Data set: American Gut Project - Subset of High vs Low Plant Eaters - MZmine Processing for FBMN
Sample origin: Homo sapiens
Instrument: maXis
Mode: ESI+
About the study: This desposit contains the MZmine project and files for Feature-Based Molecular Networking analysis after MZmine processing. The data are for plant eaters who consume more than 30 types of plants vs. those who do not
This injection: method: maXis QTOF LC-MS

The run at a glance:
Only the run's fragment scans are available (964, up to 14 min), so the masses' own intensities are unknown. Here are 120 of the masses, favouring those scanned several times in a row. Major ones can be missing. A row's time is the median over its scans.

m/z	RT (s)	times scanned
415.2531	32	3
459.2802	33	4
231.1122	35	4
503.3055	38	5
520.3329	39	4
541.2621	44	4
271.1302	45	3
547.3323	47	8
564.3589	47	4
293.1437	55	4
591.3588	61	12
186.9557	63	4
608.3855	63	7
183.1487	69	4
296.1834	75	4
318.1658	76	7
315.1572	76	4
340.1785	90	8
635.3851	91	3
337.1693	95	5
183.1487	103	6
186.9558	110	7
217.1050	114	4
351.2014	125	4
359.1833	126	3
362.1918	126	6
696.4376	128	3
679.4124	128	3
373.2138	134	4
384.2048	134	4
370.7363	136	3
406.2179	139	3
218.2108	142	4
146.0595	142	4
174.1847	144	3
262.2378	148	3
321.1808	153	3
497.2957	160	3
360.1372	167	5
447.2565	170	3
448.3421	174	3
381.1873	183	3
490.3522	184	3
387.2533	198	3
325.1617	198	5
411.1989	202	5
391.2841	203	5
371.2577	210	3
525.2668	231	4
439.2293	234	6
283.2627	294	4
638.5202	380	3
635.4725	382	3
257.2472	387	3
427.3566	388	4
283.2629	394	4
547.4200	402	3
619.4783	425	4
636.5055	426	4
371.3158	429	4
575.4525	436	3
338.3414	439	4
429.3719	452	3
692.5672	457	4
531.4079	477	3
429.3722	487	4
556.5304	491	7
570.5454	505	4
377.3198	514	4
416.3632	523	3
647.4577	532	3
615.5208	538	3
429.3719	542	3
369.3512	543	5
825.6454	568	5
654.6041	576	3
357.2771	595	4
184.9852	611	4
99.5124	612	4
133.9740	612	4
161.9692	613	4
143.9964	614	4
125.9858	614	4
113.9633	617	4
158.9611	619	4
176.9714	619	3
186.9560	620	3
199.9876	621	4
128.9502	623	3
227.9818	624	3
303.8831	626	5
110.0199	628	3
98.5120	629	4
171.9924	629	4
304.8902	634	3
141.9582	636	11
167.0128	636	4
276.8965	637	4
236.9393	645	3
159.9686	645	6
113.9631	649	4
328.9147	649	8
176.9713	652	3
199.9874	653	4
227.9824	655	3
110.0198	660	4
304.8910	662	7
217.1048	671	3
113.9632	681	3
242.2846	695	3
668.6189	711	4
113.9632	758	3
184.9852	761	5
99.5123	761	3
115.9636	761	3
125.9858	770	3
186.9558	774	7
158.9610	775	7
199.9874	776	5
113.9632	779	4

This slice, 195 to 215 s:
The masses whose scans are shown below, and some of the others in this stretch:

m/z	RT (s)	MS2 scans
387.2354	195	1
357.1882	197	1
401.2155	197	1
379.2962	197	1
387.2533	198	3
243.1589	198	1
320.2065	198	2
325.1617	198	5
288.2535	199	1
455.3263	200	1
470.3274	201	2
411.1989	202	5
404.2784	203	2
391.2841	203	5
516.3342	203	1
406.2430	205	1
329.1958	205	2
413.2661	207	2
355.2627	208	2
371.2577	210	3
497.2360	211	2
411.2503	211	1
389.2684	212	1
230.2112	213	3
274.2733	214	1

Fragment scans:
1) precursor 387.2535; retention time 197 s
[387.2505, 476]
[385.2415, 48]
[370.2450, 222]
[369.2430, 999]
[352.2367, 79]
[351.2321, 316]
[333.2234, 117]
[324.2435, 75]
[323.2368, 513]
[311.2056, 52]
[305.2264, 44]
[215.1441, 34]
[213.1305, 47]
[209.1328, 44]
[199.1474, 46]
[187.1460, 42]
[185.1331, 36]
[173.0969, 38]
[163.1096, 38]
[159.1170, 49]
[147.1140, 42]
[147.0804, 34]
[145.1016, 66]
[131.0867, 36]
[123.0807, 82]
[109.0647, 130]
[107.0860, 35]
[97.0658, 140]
Mass differences fit H2O to 369.2430, 2 H2O to 351.2321, CH2O2 + H2O to 323.2368. Tentatively 3,12-Dioxochol-4-en-24-oic Acid, CC(CCC(=O)O)C1CCC2C3CCC4=CC(=O)CCC4(C)C3CC(=O)C12C or a related isomer (C24H34O4, [M+H]+). Likely class: Steroids and steroid derivatives.
Candidates for C24H34O4 [M+H]+, with the chance of each:
  3,12-Dioxochol-4-en-24-oic Acid, CC(CCC(=O)O)C1CCC2C3CCC4=CC(=O)CCC4(C)C3CC(=O)C12C: 0.40
  CC12CCC(=O)C=C1CCC1C2CCC2(C)C1C1CCC1C2(O)CCC(=O)O: 0.03
  something else: 0.57

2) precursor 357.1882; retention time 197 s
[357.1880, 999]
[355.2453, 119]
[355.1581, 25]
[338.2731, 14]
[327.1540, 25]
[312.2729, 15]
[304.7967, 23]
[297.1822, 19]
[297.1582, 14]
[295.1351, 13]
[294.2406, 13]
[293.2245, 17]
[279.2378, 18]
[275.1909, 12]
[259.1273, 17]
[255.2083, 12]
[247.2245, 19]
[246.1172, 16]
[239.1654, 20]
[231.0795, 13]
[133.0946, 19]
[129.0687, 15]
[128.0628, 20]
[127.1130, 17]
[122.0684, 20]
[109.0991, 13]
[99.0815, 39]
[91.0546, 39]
Low-mass fragments fit 129.0687 C10H9+, 91.0546 C7H7+.

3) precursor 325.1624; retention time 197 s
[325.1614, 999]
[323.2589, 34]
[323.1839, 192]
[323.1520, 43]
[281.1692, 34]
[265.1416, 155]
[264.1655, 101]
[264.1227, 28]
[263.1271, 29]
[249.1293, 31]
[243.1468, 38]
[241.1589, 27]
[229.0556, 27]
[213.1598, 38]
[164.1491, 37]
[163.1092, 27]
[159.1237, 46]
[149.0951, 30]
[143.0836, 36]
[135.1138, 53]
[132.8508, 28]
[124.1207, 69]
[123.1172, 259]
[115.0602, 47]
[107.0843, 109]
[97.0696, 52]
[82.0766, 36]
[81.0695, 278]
Mass differences fit C2H4O2 to 265.1416. Best ion formula, uncertain: C15H26NaO6+. This scan alone may not settle the call.

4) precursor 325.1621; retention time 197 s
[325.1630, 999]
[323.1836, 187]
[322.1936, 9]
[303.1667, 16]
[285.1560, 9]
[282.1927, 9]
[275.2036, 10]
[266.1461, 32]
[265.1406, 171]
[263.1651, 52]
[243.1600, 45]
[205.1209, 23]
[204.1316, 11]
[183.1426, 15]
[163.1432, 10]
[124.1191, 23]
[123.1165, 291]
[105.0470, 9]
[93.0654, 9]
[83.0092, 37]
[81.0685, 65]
Mass differences fit C2H4O2 to 265.1406. Best ion formula, uncertain: C15H26NaO6+. This scan alone may not settle the call.

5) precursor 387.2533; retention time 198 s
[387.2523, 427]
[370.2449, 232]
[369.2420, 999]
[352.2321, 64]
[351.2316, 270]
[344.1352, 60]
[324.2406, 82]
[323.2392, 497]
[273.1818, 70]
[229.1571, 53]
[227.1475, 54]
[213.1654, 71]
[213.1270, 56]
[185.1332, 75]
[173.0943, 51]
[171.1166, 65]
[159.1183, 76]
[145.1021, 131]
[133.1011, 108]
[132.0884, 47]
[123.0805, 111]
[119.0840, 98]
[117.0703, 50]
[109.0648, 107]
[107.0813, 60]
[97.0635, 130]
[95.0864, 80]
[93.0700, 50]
Mass differences fit H2O to 369.2420, 2 H2O to 351.2316. The ion is C24H35O4+. This scan alone may not settle the call.

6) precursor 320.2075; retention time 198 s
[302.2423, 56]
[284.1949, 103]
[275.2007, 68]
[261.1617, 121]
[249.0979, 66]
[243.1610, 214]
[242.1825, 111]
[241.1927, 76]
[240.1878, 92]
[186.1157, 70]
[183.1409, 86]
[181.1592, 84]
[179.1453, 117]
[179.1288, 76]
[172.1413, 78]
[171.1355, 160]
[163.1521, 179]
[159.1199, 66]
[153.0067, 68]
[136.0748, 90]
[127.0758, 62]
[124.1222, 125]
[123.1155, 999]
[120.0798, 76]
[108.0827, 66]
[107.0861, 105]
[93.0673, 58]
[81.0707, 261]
Best ion formula, uncertain: C15H30NO6+. This scan alone may not settle the call.

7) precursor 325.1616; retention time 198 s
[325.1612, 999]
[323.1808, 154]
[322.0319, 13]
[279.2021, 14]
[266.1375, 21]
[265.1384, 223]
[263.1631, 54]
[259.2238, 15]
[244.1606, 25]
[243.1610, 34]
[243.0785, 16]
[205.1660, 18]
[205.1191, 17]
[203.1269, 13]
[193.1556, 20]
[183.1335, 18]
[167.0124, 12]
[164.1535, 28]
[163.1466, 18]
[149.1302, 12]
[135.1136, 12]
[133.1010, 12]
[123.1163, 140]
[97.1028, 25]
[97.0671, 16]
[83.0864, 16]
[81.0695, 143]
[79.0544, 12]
Best ion formula, uncertain: C15H26NaO6+. This scan alone may not settle the call.

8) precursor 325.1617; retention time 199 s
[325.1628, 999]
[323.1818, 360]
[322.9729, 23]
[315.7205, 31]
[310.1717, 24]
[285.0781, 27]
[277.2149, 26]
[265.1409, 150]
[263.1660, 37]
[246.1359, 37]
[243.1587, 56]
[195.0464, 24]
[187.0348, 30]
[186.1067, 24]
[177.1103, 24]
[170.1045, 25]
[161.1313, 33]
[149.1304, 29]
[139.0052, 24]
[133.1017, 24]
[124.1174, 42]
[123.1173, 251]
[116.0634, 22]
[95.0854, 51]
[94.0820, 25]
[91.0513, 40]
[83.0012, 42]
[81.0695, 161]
Mass differences fit C2H4O2 to 265.1409. Best ion formula, uncertain: C15H26NaO6+.

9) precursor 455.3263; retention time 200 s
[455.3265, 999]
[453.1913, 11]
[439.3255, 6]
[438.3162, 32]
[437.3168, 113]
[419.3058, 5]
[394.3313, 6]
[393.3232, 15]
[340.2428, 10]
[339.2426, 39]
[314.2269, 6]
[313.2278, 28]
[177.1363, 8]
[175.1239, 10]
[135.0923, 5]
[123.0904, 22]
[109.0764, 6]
Best formula C28H42N2O3 as [M+H]+; not identified further.

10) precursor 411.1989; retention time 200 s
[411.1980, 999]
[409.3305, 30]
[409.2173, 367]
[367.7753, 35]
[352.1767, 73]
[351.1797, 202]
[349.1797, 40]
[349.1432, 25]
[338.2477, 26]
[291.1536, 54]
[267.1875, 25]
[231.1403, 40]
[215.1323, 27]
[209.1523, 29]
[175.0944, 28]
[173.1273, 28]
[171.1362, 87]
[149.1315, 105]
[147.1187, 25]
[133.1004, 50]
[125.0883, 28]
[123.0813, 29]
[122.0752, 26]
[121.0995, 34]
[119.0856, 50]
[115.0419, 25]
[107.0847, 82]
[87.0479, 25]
The ion is C19H32NaO8+. This scan alone may not settle the call.

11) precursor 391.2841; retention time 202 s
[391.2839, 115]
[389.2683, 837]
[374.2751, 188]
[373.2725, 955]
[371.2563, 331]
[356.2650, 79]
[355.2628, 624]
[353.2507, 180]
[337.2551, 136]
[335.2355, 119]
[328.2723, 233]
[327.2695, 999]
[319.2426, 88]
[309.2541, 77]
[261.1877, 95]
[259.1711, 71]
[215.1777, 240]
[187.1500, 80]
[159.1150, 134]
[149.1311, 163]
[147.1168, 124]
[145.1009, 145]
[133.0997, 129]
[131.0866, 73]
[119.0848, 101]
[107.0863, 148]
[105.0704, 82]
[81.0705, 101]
Mass differences fit H2O to 373.2725, 2 H2O to 355.2628. C24H39O4+; most likely C24H38O4 as [M+H]+. No structure assigned.

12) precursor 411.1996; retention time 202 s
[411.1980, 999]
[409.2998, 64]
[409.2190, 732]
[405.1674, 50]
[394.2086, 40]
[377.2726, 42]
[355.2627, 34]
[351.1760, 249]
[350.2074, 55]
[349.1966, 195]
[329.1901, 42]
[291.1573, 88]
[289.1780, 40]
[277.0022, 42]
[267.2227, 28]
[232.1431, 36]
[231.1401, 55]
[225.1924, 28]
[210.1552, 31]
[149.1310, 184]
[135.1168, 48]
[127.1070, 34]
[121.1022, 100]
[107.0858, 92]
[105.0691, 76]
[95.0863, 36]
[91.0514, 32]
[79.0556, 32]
Mass differences fit C2H4O2 to 351.1760. C19H32NaO8+; most likely C19H32O8 as [M+Na]+. No structure assigned.

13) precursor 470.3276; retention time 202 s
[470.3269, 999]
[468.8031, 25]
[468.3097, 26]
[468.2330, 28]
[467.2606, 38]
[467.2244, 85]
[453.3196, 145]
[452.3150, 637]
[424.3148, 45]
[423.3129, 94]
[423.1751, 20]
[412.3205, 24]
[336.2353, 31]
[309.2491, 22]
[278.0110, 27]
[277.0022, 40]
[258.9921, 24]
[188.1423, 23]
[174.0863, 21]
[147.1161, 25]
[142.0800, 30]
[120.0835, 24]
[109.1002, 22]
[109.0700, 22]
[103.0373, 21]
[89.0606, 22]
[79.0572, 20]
Mass differences fit H2O to 452.3150. Candidate ion formulas, none certain: C29H44NO4+ 0.74. Top candidate: [M+H]+ of C29H43NO4.

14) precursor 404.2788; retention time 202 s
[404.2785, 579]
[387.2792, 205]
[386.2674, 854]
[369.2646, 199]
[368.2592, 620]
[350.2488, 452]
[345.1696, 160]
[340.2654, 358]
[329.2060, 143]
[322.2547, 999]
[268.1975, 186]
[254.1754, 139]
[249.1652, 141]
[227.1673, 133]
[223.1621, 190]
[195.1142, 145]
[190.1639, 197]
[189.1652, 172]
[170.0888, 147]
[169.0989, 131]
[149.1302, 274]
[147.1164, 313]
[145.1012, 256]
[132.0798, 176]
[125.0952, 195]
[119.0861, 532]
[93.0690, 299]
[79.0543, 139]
Mass differences fit H2O to 386.2674. Best ion formula, uncertain: C24H38NO4+. This scan alone may not settle the call.

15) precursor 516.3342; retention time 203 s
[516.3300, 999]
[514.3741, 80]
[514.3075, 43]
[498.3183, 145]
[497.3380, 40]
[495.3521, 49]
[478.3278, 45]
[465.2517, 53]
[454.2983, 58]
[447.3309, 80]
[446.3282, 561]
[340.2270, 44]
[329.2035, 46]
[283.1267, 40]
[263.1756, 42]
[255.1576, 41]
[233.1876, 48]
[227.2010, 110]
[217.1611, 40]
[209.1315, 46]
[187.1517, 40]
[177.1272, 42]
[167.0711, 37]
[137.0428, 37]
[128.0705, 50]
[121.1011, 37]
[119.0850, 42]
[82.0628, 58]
Low-mass fragments fit 128.0705 C6H10NO2+, 121.1011 C9H13+, 119.0850 C9H11+.

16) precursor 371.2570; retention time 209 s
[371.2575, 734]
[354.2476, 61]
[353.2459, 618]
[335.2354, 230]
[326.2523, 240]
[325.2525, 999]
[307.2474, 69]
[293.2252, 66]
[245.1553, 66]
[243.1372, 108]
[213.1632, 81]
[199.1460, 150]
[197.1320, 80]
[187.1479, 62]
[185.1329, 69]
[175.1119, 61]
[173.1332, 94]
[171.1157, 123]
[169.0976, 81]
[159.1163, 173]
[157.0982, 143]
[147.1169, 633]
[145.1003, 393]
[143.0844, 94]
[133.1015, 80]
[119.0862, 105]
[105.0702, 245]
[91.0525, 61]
The ion is C24H35O3+. Likely class: Steroids and steroid derivatives.

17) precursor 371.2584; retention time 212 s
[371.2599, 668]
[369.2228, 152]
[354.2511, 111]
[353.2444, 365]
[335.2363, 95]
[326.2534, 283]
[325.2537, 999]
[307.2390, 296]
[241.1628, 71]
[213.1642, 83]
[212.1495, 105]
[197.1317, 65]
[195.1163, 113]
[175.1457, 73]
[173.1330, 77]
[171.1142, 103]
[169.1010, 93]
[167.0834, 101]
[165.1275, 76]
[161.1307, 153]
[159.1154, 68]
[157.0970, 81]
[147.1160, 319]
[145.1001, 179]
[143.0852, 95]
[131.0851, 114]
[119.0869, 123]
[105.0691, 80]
Mass differences fit CH2O2 to 325.2537. Low-mass fragments fit 169.1010 C13H13+, 147.1160 C11H15+, 145.1001 C11H13+, 143.0852 C11H11+, 131.0851 C10H11+.

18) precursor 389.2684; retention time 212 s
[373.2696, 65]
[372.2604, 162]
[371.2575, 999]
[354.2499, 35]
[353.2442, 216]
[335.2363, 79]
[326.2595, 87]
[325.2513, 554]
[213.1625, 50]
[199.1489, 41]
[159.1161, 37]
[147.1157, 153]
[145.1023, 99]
Mass differences fit H2O to 371.2575, CH2O2 + H2O to 325.2513. Tentatively 3,12-Diketocholanic acid, CC(CCC(=O)O)C1CCC2C3CCC4CC(=O)CCC4(C)C3CC(=O)C12C or a related isomer (C24H36O4, [M+H]+). Likely class: Steroids and steroid derivatives.
Candidates for C24H36O4 [M+H]+, with the chance of each:
  3,12-Diketocholanic acid, CC(CCC(=O)O)C1CCC2C3CCC4CC(=O)CCC4(C)C3CC(=O)C12C: 0.32
  7,12-Dioxo-5beta-cholan-24-oic acid, CC(CCC(=O)O)C1CCC2C3C(=O)CC4CCCCC4(C)C3CC(=O)C12C: 0.05
  something else: 0.63

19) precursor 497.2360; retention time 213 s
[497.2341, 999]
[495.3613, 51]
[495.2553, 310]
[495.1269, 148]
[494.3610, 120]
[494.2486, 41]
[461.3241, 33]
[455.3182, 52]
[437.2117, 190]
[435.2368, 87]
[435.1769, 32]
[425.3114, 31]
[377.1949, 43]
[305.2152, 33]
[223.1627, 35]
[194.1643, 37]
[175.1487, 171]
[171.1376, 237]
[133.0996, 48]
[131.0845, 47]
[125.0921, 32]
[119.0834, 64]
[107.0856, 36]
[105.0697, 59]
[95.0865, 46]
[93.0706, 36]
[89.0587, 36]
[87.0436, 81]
Low-mass fragments fit 131.0845 C10H11+, 107.0856 C8H11+, 105.0697 C8H9+, 89.0587 C4H9O2+, 87.0436 C4H7O2+.

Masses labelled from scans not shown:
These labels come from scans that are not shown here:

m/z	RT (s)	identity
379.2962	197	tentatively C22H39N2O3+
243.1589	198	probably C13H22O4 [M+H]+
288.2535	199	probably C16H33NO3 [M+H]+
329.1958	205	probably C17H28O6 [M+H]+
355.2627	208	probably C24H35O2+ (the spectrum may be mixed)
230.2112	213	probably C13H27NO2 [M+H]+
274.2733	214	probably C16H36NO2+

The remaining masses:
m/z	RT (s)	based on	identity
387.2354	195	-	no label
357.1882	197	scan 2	no label
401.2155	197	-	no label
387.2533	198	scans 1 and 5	tentatively 3,12-Dioxochol-4-en-24-oic Acid or an isomer, C24H34O4 [M+H]+
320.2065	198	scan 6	tentatively C15H30NO6+
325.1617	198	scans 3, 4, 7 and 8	tentatively C15H26NaO6+
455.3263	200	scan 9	probably C28H42N2O3 [M+H]+
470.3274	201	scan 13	no label
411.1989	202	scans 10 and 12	probably C19H32O8 [M+Na]+
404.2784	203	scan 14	tentatively C24H38NO4+
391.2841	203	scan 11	probably C24H38O4 [M+H]+
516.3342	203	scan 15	no label
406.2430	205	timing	probably [M+NH4]+ of the molecule that gives 411.1989 (C19H32O8)
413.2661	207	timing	probably [M+Na]+ of the molecule that gives 391.2841 (C24H38O4)
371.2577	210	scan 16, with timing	probably [M+H-H2O]+ of the molecule that gives 389.2684 (tentatively 3,12-Diketocholanic acid or an isomer)
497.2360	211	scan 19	no label
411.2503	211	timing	probably [M+Na]+ of the molecule that gives 389.2684 (tentatively 3,12-Diketocholanic acid or an isomer)
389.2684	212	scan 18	tentatively 3,12-Diketocholanic acid or an isomer, C24H36O4 [M+H]+

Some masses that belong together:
- At 202 s, 2 masses probably come from one molecule, C19H32O8: 411.1989 [M+Na]+ and 406.2430 [M+NH4]+.
- At 203 s, 2 masses probably come from one molecule, C24H38O4: 391.2841 [M+H]+ and 413.2661 [M+Na]+.
- At 212 s, 3 masses probably come from one molecule, tentatively 3,12-Diketocholanic acid or an isomer (C24H36O4): 389.2684 [M+H]+, 411.2503 [M+Na]+ and 371.2577 [M+H-H2O]+.